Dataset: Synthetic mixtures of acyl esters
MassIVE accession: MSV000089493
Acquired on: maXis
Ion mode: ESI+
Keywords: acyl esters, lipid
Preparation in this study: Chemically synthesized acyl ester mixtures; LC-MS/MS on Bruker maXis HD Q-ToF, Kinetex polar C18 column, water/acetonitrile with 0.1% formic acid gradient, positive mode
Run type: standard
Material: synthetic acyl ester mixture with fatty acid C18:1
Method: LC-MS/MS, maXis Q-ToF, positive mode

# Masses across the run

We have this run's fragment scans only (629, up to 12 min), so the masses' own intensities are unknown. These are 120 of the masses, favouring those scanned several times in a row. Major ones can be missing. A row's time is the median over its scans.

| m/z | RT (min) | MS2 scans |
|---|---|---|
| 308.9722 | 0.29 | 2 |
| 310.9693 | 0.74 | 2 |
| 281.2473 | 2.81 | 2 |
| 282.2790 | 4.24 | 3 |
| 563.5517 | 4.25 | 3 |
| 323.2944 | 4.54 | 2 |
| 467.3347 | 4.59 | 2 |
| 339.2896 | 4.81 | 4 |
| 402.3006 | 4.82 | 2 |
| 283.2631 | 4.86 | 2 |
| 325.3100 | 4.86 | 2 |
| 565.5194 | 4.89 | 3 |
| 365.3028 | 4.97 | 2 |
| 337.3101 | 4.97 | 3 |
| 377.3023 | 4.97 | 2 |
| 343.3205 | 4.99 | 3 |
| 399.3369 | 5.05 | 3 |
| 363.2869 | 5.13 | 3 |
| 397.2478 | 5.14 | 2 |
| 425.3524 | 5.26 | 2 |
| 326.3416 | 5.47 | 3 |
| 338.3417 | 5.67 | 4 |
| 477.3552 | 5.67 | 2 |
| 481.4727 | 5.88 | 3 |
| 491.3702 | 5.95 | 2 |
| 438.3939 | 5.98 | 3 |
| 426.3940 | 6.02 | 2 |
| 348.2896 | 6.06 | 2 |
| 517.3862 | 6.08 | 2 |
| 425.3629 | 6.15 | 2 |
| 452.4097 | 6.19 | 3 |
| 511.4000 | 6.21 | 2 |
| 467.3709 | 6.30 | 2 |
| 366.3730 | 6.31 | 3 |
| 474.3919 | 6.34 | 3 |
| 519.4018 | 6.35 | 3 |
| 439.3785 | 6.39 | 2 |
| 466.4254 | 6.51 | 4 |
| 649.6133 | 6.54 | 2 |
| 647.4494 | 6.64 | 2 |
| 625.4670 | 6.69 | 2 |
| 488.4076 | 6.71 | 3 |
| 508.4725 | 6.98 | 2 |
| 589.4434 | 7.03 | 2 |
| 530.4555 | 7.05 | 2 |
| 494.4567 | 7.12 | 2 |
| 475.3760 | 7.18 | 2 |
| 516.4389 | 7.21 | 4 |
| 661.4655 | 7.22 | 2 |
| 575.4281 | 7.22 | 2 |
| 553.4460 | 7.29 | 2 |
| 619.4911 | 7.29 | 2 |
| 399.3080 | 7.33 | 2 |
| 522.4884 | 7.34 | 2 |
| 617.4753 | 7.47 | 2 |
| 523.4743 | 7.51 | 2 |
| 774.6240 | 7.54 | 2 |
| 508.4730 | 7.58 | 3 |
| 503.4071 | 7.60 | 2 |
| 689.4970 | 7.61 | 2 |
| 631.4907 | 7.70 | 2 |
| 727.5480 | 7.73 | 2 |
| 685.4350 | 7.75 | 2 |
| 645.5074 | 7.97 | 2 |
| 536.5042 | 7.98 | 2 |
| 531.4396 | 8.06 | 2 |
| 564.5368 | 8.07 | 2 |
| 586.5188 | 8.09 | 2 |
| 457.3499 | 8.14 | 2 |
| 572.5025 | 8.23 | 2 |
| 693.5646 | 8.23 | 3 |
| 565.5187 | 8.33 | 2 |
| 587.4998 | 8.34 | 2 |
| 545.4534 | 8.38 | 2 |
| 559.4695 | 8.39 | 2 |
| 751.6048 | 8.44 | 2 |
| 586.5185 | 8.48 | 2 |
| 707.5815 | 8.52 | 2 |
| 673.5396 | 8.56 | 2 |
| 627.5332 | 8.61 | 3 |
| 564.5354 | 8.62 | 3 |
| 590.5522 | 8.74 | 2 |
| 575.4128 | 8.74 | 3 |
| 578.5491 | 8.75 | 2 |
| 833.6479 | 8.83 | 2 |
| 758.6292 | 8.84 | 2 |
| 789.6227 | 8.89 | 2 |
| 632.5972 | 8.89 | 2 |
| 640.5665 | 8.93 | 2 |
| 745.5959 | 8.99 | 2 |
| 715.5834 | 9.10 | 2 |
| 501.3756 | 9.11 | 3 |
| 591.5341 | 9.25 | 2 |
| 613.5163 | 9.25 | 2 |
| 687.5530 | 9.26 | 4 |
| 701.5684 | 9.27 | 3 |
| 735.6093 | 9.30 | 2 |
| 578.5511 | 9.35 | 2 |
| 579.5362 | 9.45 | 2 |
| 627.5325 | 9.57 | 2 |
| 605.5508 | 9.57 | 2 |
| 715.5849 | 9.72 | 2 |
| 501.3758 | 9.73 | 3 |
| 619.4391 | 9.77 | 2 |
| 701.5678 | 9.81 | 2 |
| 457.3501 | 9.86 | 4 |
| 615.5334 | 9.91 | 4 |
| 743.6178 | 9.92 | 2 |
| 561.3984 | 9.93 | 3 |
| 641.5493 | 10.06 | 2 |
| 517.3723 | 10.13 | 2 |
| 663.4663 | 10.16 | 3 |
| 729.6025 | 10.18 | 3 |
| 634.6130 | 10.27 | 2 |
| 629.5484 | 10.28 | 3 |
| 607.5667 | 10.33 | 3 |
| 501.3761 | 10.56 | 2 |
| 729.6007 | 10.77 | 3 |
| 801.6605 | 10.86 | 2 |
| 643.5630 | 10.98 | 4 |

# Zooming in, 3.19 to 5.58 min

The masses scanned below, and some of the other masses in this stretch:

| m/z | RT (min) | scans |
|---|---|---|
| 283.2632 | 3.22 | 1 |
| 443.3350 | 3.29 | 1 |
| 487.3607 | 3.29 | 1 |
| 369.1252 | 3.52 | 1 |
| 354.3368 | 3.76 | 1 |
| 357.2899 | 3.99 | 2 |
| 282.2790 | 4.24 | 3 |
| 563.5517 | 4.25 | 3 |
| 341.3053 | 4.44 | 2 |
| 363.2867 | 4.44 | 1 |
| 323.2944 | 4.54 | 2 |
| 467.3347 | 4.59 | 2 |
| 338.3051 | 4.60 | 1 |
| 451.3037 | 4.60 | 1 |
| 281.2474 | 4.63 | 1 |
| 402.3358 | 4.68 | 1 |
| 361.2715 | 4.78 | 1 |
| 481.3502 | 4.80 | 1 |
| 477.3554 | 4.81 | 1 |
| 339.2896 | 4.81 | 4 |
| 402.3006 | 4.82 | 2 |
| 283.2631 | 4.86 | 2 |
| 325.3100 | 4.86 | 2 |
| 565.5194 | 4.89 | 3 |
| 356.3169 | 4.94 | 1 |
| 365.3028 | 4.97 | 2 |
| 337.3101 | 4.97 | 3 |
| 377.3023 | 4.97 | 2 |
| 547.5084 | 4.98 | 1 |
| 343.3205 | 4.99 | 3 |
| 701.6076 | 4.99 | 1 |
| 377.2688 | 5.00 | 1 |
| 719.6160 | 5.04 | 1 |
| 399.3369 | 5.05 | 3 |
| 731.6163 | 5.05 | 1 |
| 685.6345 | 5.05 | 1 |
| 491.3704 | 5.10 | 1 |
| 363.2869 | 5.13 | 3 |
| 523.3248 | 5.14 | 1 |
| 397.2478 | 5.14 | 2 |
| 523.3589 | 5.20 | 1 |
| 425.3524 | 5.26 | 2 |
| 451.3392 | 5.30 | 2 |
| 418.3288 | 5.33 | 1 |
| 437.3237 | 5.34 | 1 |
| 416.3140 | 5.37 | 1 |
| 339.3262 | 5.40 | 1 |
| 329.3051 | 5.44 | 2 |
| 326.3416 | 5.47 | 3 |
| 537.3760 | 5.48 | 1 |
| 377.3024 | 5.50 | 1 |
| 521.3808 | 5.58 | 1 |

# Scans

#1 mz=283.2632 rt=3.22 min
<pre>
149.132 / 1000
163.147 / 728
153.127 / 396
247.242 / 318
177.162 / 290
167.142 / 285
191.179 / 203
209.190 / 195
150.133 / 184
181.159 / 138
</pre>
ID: Ion C18H35O2+, likely [M+H]+ of C18H34O2; structure open. (p = 0.99). Class: Fatty Acyls.
Peaks: 149.132 C11H17+; 153.127 C10H17O+; 167.142 C11H19O+; 181.159 C12H21O+; 209.190 C14H25O+ (loss of C4H10O); 247.242 C18H31+ (loss of 2 H2O)

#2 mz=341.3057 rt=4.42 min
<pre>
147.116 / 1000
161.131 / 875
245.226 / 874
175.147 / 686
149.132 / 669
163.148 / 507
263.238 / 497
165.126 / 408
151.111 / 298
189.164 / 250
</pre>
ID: Ion C21H41O3+, likely [M+H]+ of C21H40O3; structure open. (p = 1.00). Class: Fatty Acyls.
Peaks: 147.116 C11H15+; 149.132 C11H17+; 151.111 C10H15O+; 161.131 C12H17+; 163.148 C12H19+; 165.126 C11H17O+; 175.147 C13H19+; 245.226 C18H29+
Possible structures for C21H40O3 [M+H]+ (probability): 12-propan-2-yloxyoctadec-9-enoic acid, CCCCCCC(CC=CCCCCCCCC(=O)O)OC(C)C, p=0.07; none of these, p=0.93

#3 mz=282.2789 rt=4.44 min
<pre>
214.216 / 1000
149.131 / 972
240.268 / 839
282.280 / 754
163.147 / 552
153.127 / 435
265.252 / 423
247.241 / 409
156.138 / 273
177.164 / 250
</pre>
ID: Ion C18H36NO+, likely [M+H]+ of C18H35NO; structure open. (p = 0.91).
Peaks: 149.131 C11H17+; 153.127 C10H17O+; 156.138 C9H18NO+; 214.216 C13H28NO+ (loss of C5H8); 240.268 C16H34N+ (loss of C2H2O); 247.241 C18H31+ (loss of H2O + NH3); 265.252 C18H33O+ (loss of NH3); 282.280 precursor

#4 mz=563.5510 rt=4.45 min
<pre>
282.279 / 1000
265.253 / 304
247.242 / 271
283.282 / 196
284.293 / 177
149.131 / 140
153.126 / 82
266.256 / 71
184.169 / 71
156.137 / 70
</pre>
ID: Comes out with scan 3, and together they fit one molecule, C18H35NO, as [M+H]+ there and [2M+H]+ here. The ion is then C36H71N2O2+.
Peaks: 149.131 C11H17+; 184.169 C11H22NO+; 247.242 C18H31+; 265.253 C18H33O+; 282.279 C18H36NO+; 284.293 C18H38NO+

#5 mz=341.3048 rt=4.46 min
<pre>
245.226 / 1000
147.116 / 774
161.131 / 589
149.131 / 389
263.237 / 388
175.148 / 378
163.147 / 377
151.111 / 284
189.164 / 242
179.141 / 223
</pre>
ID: Ion C21H41O3+, likely [M+H]+ of C21H40O3; structure open. (p = 1.00). Class: Fatty Acyls.
Peaks: 147.116 C11H15+; 151.111 C10H15O+; 161.131 C12H17+; 163.147 C12H19+; 175.148 C13H19+; 245.226 C18H29+; 263.237 C18H31O+
Possible structures for C21H40O3 [M+H]+ (probability): 12-propan-2-yloxyoctadec-9-enoic acid, CCCCCCC(CC=CCCCCCCCC(=O)O)OC(C)C, p=0.07; none of these, p=0.93

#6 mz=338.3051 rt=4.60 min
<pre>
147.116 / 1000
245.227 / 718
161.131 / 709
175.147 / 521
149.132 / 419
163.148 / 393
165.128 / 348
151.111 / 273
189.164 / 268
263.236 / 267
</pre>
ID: Ion formula probably C21H40NO2+. (p = 0.80).
Peaks: 147.116 C11H15+; 149.132 C11H17+; 151.111 C10H15O+; 163.148 C12H19+; 165.128 C11H17O+; 175.147 C13H19+; 245.227 C18H29+; 263.236 C18H31O+ (loss of C3H9NO)

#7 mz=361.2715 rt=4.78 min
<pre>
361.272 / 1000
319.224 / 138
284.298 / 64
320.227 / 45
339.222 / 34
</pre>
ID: Ion formula probably C21H38NaO3+.

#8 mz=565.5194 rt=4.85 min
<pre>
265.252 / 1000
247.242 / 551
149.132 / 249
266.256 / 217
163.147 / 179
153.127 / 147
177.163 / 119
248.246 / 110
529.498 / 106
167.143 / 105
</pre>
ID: The ion is C36H69O4+. (p = 1.00). Class: Fatty Acyls.
Peaks: 149.132 C11H17+; 153.127 C10H17O+; 163.147 C12H19+; 167.143 C11H19O+; 177.163 C13H21+; 247.242 C18H31+; 265.252 C18H33O+; 529.498 C36H65O2+ (loss of 2 H2O)

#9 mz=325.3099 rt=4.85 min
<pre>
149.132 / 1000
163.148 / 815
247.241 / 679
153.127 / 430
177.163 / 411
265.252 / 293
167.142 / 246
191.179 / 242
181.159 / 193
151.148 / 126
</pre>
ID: Ion C21H41O2+, likely [M+H]+ of C21H40O2; structure open. (p = 0.91). Class: Fatty Acyls.
Peaks: 149.132 C11H17+; 151.148 C11H19+; 153.127 C10H17O+; 163.148 C12H19+; 167.142 C11H19O+; 177.163 C13H21+; 181.159 C12H21O+; 247.241 C18H31+; 265.252 C18H33O+ (loss of C3H8O)

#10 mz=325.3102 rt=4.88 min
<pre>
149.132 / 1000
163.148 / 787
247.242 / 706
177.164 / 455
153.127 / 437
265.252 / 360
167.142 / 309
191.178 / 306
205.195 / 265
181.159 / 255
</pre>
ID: Ion C21H41O2+, likely [M+H]+ of C21H40O2; structure open. (p = 0.91). Class: Fatty Acyls.
Peaks: 149.132 C11H17+; 153.127 C10H17O+; 163.148 C12H19+; 167.142 C11H19O+; 177.164 C13H21+; 181.159 C12H21O+; 247.242 C18H31+; 265.252 C18H33O+ (loss of C3H8O)

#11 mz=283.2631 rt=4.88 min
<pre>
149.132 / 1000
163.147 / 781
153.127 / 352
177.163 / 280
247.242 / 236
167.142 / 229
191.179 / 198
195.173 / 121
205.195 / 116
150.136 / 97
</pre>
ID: Ion C18H35O2+, likely [M+H]+ of C18H34O2; structure open. (p = 0.99). Class: Fatty Acyls.
Peaks: 149.132 C11H17+; 153.127 C10H17O+; 167.142 C11H19O+; 205.195 C15H25+; 247.242 C18H31+ (loss of 2 H2O)

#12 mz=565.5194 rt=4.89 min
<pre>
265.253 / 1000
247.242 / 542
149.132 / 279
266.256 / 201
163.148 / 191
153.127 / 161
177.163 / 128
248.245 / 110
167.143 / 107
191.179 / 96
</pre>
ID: Comes out with scan 11, and together they fit one molecule, C18H34O2, as [M+H]+ there and [2M+H]+ here. That would make the ion C36H69O4+.
Peaks: 149.132 C11H17+; 153.127 C10H17O+; 163.148 C12H19+; 167.143 C11H19O+; 177.163 C13H21+; 191.179 C14H23+; 247.242 C18H31+; 265.253 C18H33O+

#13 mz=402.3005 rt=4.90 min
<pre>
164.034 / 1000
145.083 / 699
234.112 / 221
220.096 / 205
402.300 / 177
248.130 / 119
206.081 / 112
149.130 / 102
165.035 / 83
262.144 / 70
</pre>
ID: Ion formula probably C25H40NO3+. (p = 0.83).
Peaks: 164.034 C8H6NO3+; 206.081 C11H12NO3+; 220.096 C12H14NO3+; 234.112 C13H16NO3+; 262.144 C15H20NO3+; 402.300 precursor

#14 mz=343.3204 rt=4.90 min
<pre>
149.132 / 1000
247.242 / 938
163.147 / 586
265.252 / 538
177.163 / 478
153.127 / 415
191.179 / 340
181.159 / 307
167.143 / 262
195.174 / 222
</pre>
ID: Ion C21H43O3+, likely [M+H]+ of C21H42O3; structure open. (p = 0.99). Class: Fatty Acyls.
Peaks: 149.132 C11H17+; 153.127 C10H17O+; 163.147 C12H19+; 167.143 C11H19O+; 177.163 C13H21+; 181.159 C12H21O+; 247.242 C18H31+; 265.252 C18H33O+

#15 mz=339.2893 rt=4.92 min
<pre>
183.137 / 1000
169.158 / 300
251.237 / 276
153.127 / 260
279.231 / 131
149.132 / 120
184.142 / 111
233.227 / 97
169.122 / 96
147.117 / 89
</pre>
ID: Ion C21H39O3+, likely [M+H]+ of C21H38O3; structure open. (p = 0.82).
Peaks: 147.117 C11H15+; 149.132 C11H17+; 153.127 C10H17O+; 169.122 C10H17O2+; 169.158 C11H21O+; 183.137 C11H19O2+; 233.227 C17H29+; 251.237 C17H31O+ (loss of C4H8O2); 279.231 C18H31O2+ (loss of C3H8O)

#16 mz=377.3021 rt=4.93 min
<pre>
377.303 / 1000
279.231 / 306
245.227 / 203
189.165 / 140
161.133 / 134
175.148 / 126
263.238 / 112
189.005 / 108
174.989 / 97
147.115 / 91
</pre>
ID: Fragments with one fitting formula: 161.133 C12H17+.

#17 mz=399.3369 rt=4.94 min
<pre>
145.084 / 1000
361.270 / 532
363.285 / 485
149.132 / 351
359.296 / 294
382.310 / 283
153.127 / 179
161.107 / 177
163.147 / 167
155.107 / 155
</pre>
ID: Precursor loses NH3 to 382.310. Fragments with one fitting formula: 163.147 C12H19+, 161.107 C10H13N2+, 155.107 C9H15O2+, 149.132 C11H17+.

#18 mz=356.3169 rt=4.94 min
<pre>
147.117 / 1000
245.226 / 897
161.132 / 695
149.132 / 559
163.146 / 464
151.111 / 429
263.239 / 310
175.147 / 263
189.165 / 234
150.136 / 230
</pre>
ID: Ion formula probably C21H42NO3+. (p = 0.80).
Peaks: 147.117 C11H15+; 149.132 C11H17+; 151.111 C10H15O+; 161.132 C12H17+; 175.147 C13H19+; 245.226 C18H29+

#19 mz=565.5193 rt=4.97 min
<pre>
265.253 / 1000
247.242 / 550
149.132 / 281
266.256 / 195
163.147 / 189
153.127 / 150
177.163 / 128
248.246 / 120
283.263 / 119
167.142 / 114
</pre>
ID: Appears at about the same time as scan 11, and together they fit one molecule, C18H34O2, as [M+H]+ there and [2M+H]+ here. That would make the ion C36H69O4+.
Peaks: 149.132 C11H17+; 153.127 C10H17O+; 163.147 C12H19+; 167.142 C11H19O+; 177.163 C13H21+; 247.242 C18H31+; 265.253 C18H33O+; 283.263 C18H35O2+

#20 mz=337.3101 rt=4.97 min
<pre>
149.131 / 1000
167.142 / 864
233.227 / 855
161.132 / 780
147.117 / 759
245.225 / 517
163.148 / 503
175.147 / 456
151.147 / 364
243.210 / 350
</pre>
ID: The ion is C22H41O2+. (p = 1.00). Class: Fatty Acyls.
Peaks: 147.117 C11H15+; 149.131 C11H17+; 151.147 C11H19+; 161.132 C12H17+; 163.148 C12H19+; 167.142 C11H19O+; 175.147 C13H19+; 233.227 C17H29+

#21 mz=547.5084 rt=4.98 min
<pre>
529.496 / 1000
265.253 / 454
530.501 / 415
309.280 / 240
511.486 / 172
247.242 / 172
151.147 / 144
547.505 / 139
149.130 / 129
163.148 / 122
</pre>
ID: Ion C36H67O3+, likely [M+H]+ of C36H66O3; structure open. (p = 0.73).
Peaks: 151.147 C11H19+; 163.148 C12H19+; 247.242 C18H31+; 511.486 C36H63O+ (loss of 2 H2O); 529.496 C36H65O2+ (loss of H2O); 547.505 precursor

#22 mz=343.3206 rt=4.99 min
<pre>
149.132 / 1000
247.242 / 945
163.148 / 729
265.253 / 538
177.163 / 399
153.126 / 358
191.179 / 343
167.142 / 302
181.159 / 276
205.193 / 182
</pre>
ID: Ion C21H43O3+, likely [M+H]+ of C21H42O3; structure open. (p = 0.99). Class: Fatty Acyls.
Peaks: 149.132 C11H17+; 163.148 C12H19+; 167.142 C11H19O+; 177.163 C13H21+; 181.159 C12H21O+; 247.242 C18H31+; 265.253 C18H33O+

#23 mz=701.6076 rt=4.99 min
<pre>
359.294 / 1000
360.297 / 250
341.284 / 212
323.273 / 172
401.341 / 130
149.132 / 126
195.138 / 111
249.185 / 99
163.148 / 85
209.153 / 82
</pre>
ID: Ion formula probably C45H81O5+. (p = 0.55).
Peaks: 149.132 C11H17+; 163.148 C12H19+; 195.138 C12H19O2+; 209.153 C13H21O2+; 249.185 C16H25O2+; 323.273 C24H35+; 341.284 C24H37O+; 359.294 C24H39O2+; 401.341 C27H45O2+

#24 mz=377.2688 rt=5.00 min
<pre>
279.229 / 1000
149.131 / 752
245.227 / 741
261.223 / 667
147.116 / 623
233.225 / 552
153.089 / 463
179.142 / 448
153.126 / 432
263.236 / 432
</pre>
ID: The ion is C23H37O4+.

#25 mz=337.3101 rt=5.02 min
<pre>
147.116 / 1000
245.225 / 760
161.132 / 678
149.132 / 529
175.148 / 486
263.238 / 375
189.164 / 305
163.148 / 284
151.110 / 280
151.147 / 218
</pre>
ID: Ion C22H41O2+, likely [M+H]+ of C22H40O2; structure open. (p = 0.97). Class: Fatty Acyls.
Peaks: 147.116 C11H15+; 149.132 C11H17+; 161.132 C12H17+; 163.148 C12H19+; 175.148 C13H19+

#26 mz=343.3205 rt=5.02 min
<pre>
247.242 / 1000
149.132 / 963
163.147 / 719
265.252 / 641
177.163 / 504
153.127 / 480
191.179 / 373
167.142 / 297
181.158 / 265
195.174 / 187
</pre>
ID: Ion C21H43O3+, likely [M+H]+ of C21H42O3; structure open. (p = 0.99). Class: Fatty Acyls.
Peaks: 149.132 C11H17+; 153.127 C10H17O+; 163.147 C12H19+; 167.142 C11H19O+; 177.163 C13H21+; 181.158 C12H21O+; 247.242 C18H31+; 265.252 C18H33O+

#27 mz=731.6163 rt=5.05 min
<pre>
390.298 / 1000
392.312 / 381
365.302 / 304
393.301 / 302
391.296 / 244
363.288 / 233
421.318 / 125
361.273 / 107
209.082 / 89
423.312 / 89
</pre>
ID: Ion formula probably C44H84NaO6+. This ion alone may not settle the call. (p = 0.77).
Peaks: 361.273 C23H37O3+; 365.302 C21H42NaO3+

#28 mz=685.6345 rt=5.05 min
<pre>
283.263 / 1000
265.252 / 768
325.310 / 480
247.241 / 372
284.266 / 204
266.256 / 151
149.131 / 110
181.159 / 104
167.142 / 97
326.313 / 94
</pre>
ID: Comes out with scan 14, and together they fit one molecule, C21H42O3, as [M+H]+ there and [2M+H]+ here. The ion is then C42H85O6+.
Peaks: 149.131 C11H17+; 167.142 C11H19O+; 181.159 C12H21O+; 247.241 C18H31+; 265.252 C18H33O+; 283.263 C18H35O2+; 325.310 C21H41O2+

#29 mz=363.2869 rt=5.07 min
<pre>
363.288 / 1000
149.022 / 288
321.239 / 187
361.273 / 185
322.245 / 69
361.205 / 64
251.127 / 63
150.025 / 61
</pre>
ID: Ion formula probably C21H40NaO3+. This scan alone may not settle the call.

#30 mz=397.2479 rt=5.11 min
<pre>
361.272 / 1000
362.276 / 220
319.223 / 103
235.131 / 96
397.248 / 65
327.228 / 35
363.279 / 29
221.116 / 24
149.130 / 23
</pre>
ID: Ion C21H39ClNaO3+, likely [M+Na]+ of C21H39ClO3; structure open. (p = 0.83).
Peaks: 235.131 C12H20NaO3+; 319.223 C18H32NaO3+ (loss of C3H7Cl); 361.272 C21H38NaO3+ (loss of HCl); 397.248 precursor

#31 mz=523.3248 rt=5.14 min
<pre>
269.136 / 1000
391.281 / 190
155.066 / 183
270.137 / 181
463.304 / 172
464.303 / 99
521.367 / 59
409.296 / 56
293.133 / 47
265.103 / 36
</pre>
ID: [M+Na]+ of C27H48O8; a weak lead is 2,3-diacetyloxypropyl 12-acetyloxyoctadecanoate, CCCCCCC(CCCCCCCCCCC(=O)OCC(COC(C)=O)OC(C)=O)OC(C)=O or something close to it. This scan alone may not settle the call. (p = 0.51).
Peaks: 269.136 C12H22NaO5+; 391.281 C22H40NaO4+; 409.296 C24H41O5+; 463.304 C27H43O6+
Possible structures for C27H48O8 [M+Na]+ (probability): 2,3-diacetyloxypropyl 12-acetyloxyoctadecanoate, CCCCCCC(CCCCCCCCCCC(=O)OCC(COC(C)=O)OC(C)=O)OC(C)=O, p=0.34; 1,3-diacetyloxypropan-2-yl 12-acetyloxyoctadecanoate, CCCCCCC(CCCCCCCCCCC(=O)OC(COC(C)=O)COC(C)=O)OC(C)=O, p=0.06; CCCCCCCC(CCCCCCCCCC(=O)OCC(COC(C)=O)OC(C)=O)OC(C)=O, p=0.06; 2,3-diacetyloxypropyl 3-acetyloxyoctadecanoate, CCCCCCCCCCCCCCCC(CC(=O)OCC(COC(C)=O)OC(C)=O)OC(C)=O, p=0.03; none of these, p=0.51

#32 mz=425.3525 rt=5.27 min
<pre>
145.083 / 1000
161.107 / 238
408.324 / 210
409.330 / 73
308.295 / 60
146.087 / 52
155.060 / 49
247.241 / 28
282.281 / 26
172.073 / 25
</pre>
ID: Precursor loses NH3 to 408.324. Fragments with one fitting formula: 161.107 C10H13N2+.

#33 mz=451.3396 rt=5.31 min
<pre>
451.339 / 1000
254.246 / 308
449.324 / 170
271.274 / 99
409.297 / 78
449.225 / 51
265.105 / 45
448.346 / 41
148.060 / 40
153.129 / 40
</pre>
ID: Precursor loses C6H12O6 to 271.274. Fragments with one fitting formula: 148.060 C5H10NO4+.

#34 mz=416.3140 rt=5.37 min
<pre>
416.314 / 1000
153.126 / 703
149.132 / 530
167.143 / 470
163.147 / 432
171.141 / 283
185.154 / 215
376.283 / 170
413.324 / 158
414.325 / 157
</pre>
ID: Fragments with one fitting formula: 167.143 C11H19O+, 163.147 C12H19+, 149.132 C11H17+.

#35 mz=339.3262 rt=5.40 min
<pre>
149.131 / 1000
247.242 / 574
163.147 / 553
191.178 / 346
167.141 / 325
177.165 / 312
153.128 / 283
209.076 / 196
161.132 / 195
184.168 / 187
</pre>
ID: The ion is C22H43O2+. This scan alone may not settle the call.

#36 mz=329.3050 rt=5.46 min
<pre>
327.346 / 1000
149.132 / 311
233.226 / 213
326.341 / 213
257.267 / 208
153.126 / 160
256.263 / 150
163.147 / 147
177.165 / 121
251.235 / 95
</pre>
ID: Ion formula probably C20H41O3+. This scan alone may not settle the call. Some main peaks are unassigned, so the spectrum may be mixed.

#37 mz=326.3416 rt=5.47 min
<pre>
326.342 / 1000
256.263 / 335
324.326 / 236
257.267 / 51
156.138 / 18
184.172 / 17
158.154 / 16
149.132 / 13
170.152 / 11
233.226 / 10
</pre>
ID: Ion C21H44NO+, likely [M+H]+ of C21H43NO; structure open. (p = 0.95).
Peaks: 156.138 C9H18NO+; 158.154 C9H20NO+; 256.263 C16H34NO+ (loss of C5H10); 326.342 precursor

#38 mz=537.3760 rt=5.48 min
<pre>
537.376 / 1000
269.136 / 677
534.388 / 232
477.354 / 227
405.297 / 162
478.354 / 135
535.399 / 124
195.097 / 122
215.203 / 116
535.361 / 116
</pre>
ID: Ion formula probably C29H54NaO7+. (p = 0.55).
Peaks: 269.136 C12H22NaO5+; 405.297 C23H42NaO4+; 477.354 C27H50NaO5+ (loss of C2H4O2); 537.376 precursor

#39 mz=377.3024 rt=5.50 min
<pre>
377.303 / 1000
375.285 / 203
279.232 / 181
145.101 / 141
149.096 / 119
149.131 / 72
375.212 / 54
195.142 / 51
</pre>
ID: Tentative formulas, best first: C19H41N2O5+ 0.09. Fragments with one fitting formula: 149.096 C10H13O+, 145.101 C11H13+.

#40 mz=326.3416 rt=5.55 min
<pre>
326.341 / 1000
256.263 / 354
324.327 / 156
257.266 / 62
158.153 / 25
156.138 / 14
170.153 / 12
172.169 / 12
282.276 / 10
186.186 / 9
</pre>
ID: Ion C21H44NO+, likely [M+H]+ of C21H43NO; structure open. (p = 0.95). Class: Fatty Acyls.
Peaks: 158.153 C9H20NO+; 256.263 C16H34NO+ (loss of C5H10); 326.341 precursor
Possible structures for C21H43NO [M+H]+ (probability): amylamine-C16:0, CCCCCCCCCCCCCCCC(=O)NCCCCC, p=0.16; N-(3-methylbutyl)hexadecanamide, CCCCCCCCCCCCCCCC(=O)NCCC(C)C, p=0.10; CCCCCCCCCCCCCCCC(=O)NCC(C)CC (in silico), p=0.06; none of these, p=0.68

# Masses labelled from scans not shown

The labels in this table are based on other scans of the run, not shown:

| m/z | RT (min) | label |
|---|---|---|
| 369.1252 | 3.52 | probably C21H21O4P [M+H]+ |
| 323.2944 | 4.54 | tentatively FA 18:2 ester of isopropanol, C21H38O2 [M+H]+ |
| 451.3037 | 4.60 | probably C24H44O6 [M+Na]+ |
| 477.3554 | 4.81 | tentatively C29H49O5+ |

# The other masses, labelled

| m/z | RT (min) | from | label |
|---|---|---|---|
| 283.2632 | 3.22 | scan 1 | probably C18H34O2 [M+H]+ |
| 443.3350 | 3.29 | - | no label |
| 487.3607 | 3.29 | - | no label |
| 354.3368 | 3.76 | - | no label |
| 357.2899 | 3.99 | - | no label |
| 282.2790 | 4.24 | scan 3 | probably C18H35NO [M+H]+ |
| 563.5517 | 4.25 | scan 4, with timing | probably [2M+H]+ of the molecule that gives 282.2790 (C18H35NO) |
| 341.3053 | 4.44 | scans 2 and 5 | probably C21H40O3 [M+H]+ |
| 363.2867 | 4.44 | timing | probably [M+Na]+ of the molecule that gives 341.3053 (C21H40O3) |
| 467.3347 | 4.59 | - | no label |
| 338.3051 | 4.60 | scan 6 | tentatively C21H40NO2+ |
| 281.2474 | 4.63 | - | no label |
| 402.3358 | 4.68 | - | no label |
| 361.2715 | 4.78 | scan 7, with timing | probably [M+Na]+ of the molecule that gives 339.2896 (C21H38O3) |
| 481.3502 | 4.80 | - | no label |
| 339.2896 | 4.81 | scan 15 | probably C21H38O3 [M+H]+ |
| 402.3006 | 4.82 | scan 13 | tentatively C25H40NO3+ |
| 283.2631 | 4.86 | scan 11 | probably C18H34O2 [M+H]+ |
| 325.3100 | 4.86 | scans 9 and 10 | probably C21H40O2 [M+H]+ |
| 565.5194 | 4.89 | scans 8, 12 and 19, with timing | probably [2M+H]+ of the molecule that gives 283.2631 (C18H34O2) |
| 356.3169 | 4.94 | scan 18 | tentatively C21H42NO3+ |
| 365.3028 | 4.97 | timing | probably [M+Na]+ of the molecule that gives 343.3205 (C21H42O3) |
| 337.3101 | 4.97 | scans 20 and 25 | probably C22H40O2 [M+H]+ |
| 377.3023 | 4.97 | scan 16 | no label |
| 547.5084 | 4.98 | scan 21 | probably C36H66O3 [M+H]+ |
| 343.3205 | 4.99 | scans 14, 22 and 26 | probably C21H42O3 [M+H]+ |
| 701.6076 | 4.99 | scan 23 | tentatively C45H81O5+ |
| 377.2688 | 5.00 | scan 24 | probably C23H37O4+ |
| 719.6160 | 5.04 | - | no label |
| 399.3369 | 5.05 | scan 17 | no label |
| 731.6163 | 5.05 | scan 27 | tentatively C44H84NaO6+ |
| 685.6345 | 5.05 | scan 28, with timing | probably [2M+H]+ of the molecule that gives 343.3205 (C21H42O3) |
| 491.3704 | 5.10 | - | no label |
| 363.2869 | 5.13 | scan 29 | tentatively C21H40NaO3+ |
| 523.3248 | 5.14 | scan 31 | tentatively 2,3-diacetyloxypropyl 12-acetyloxyoctadecanoate or an isomer, C27H48O8 [M+Na]+ |
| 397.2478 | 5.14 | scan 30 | probably C21H39ClO3 [M+Na]+ |
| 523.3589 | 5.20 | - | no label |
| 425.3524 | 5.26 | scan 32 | no label |
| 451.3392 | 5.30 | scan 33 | no label |
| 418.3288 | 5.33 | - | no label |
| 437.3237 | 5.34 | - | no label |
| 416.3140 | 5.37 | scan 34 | no label |
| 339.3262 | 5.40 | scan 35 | probably C22H43O2+ |
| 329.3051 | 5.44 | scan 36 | tentatively C20H41O3+ (the spectrum may be mixed) |
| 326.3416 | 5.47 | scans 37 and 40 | probably C21H43NO [M+H]+ |
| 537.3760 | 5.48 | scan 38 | tentatively C29H54NaO7+ |
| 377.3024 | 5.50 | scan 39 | no label |
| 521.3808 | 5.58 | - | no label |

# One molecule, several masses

- At 4.24 min, 2 masses probably come from one molecule, C18H35NO: 282.2790 [M+H]+ and 563.5517 [2M+H]+.
- At 4.44 min, 2 masses probably come from one molecule, C21H40O3: 341.3053 [M+H]+ and 363.2867 [M+Na]+.
- At 4.81 min, 2 masses probably come from one molecule, C21H38O3: 339.2896 [M+H]+ and 361.2715 [M+Na]+.
- At 4.86 min, 2 masses probably come from one molecule, C18H34O2: 283.2631 [M+H]+ and 565.5194 [2M+H]+.
- At 4.99 min, 3 masses probably come from one molecule, C21H42O3: 343.3205 [M+H]+, 365.3028 [M+Na]+ and 685.6345 [2M+H]+.